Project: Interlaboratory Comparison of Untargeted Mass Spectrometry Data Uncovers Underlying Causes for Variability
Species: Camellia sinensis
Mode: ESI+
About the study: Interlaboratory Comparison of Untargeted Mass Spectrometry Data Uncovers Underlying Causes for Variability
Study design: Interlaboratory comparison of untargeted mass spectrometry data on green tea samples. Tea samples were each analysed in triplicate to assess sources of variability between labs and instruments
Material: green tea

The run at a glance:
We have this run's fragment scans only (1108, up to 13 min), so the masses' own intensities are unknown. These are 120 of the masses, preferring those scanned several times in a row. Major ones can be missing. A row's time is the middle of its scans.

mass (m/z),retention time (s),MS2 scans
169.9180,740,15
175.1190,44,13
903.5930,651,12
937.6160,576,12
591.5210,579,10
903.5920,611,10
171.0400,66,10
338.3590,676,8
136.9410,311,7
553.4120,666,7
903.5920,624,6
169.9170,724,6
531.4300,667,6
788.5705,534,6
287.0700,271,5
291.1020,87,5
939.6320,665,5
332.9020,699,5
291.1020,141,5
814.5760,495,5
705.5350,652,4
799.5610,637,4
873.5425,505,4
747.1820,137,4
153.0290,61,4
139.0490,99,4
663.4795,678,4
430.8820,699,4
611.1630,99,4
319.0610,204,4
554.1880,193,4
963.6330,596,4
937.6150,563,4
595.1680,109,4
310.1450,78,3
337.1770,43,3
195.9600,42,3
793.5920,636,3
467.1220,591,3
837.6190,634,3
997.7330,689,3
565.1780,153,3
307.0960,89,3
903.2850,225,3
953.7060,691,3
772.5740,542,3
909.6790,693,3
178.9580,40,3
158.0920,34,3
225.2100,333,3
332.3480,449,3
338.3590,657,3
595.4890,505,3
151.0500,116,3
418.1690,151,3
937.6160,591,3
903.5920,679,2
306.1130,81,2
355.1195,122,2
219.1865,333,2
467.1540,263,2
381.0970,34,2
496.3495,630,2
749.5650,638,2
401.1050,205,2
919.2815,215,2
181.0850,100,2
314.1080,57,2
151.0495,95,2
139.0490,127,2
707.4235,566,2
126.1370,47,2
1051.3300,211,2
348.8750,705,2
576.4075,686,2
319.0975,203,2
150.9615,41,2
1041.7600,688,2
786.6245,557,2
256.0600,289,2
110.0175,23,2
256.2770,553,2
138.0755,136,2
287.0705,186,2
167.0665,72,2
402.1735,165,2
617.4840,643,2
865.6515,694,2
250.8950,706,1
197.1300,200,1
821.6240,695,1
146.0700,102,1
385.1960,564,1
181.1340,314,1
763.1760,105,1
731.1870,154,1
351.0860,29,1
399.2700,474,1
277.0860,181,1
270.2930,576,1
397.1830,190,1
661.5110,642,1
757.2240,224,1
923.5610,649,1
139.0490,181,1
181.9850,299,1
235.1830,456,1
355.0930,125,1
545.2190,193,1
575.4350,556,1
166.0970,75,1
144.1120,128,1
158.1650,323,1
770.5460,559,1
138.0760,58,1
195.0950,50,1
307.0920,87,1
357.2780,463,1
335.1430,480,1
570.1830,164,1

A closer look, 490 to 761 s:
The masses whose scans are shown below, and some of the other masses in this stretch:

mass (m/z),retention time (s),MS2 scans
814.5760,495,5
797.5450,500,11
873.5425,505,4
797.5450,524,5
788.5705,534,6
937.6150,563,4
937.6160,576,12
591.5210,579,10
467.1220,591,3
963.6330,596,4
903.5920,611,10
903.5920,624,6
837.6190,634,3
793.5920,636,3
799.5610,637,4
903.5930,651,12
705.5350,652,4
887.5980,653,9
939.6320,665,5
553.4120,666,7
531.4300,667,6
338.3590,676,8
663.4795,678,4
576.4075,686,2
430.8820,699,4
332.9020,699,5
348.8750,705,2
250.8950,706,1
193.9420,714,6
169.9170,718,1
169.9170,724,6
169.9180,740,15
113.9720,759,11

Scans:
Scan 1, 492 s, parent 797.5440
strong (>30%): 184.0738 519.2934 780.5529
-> Best ion formula, uncertain: C41H79N2NaO9P+. This ion alone may not settle the call.

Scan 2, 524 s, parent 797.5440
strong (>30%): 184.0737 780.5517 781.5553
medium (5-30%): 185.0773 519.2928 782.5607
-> Best ion formula, uncertain: C41H79N2NaO9P+. This ion alone may not settle the call.

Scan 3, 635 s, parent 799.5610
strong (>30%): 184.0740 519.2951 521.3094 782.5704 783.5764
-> Best ion formula, uncertain: C43H80N2O9P+.

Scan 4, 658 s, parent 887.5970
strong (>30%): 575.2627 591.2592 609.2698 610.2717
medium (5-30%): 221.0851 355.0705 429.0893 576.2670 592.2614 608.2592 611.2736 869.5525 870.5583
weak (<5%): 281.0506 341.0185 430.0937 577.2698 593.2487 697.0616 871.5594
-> Reads as siloxane background ion. This scan alone may not settle the call.

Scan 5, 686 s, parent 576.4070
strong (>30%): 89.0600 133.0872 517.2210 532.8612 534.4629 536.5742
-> Reads as siloxane background ion. This scan alone may not settle the call.

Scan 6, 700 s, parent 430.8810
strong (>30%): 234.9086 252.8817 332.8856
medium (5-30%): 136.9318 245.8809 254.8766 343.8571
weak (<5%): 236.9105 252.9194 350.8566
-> Reads as inorganic or metal-containing ion.

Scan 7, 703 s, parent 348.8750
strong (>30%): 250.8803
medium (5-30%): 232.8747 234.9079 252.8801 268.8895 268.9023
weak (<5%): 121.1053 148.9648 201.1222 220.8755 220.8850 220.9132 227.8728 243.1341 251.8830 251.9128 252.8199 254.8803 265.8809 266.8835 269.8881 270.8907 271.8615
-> Reads as inorganic or metal-containing ion.

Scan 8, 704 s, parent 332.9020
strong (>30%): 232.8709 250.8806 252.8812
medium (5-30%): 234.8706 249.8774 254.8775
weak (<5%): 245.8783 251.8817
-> Reads as inorganic or metal-containing ion.

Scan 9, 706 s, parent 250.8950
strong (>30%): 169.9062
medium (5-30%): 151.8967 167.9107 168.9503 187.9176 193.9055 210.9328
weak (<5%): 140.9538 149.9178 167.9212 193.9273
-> Reads as inorganic or metal-containing ion.

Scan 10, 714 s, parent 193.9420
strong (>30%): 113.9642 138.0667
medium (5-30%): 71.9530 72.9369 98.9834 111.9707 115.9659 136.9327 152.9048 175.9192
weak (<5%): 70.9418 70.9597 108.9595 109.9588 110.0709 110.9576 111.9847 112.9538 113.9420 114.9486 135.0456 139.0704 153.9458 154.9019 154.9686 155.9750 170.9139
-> Reads as inorganic or metal-containing ion.

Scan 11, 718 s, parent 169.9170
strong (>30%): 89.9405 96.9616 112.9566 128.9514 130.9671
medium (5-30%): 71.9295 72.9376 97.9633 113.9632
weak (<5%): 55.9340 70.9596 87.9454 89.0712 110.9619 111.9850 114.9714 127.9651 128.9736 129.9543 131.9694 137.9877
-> Reads as inorganic or metal-containing ion.

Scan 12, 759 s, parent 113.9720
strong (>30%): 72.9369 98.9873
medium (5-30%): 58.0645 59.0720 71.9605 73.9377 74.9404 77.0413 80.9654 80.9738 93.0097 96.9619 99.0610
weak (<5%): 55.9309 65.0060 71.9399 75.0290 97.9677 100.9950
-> Reads as inorganic or metal-containing ion.

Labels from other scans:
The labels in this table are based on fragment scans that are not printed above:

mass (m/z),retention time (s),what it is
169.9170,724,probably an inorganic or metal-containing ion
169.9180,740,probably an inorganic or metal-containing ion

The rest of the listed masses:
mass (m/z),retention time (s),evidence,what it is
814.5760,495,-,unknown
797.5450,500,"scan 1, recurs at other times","tentatively C41H79N2NaO9P+ (perhaps background, or a peak's tail)"
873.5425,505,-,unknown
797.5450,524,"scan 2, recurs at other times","tentatively C41H79N2NaO9P+ (perhaps background, or a peak's tail)"
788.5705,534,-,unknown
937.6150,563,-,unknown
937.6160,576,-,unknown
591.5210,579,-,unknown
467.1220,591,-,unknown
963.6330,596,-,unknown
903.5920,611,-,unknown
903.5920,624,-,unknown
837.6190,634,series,"probably an ethoxylated polymer, one of a series with steps of C2H4O"
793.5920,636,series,"probably an ethoxylated polymer, one of a series with steps of C2H4O"
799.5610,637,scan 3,tentatively C43H80N2O9P+
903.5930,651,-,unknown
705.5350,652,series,"probably an ethoxylated polymer, one of a series with steps of C2H4O"
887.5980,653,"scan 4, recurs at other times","probably a siloxane background ion (perhaps background, or a peak's tail)"
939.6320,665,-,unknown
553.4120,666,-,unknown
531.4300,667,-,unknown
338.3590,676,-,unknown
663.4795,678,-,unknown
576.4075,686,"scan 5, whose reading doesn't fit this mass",unknown
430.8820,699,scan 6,probably an inorganic or metal-containing ion
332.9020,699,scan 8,probably an inorganic or metal-containing ion
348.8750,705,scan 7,probably an inorganic or metal-containing ion
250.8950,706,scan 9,probably an inorganic or metal-containing ion
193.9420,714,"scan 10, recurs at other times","probably an inorganic or metal-containing ion (perhaps background, or a peak's tail)"
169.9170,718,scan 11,probably an inorganic or metal-containing ion
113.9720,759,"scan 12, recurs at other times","probably an inorganic or metal-containing ion (perhaps background, or a peak's tail)"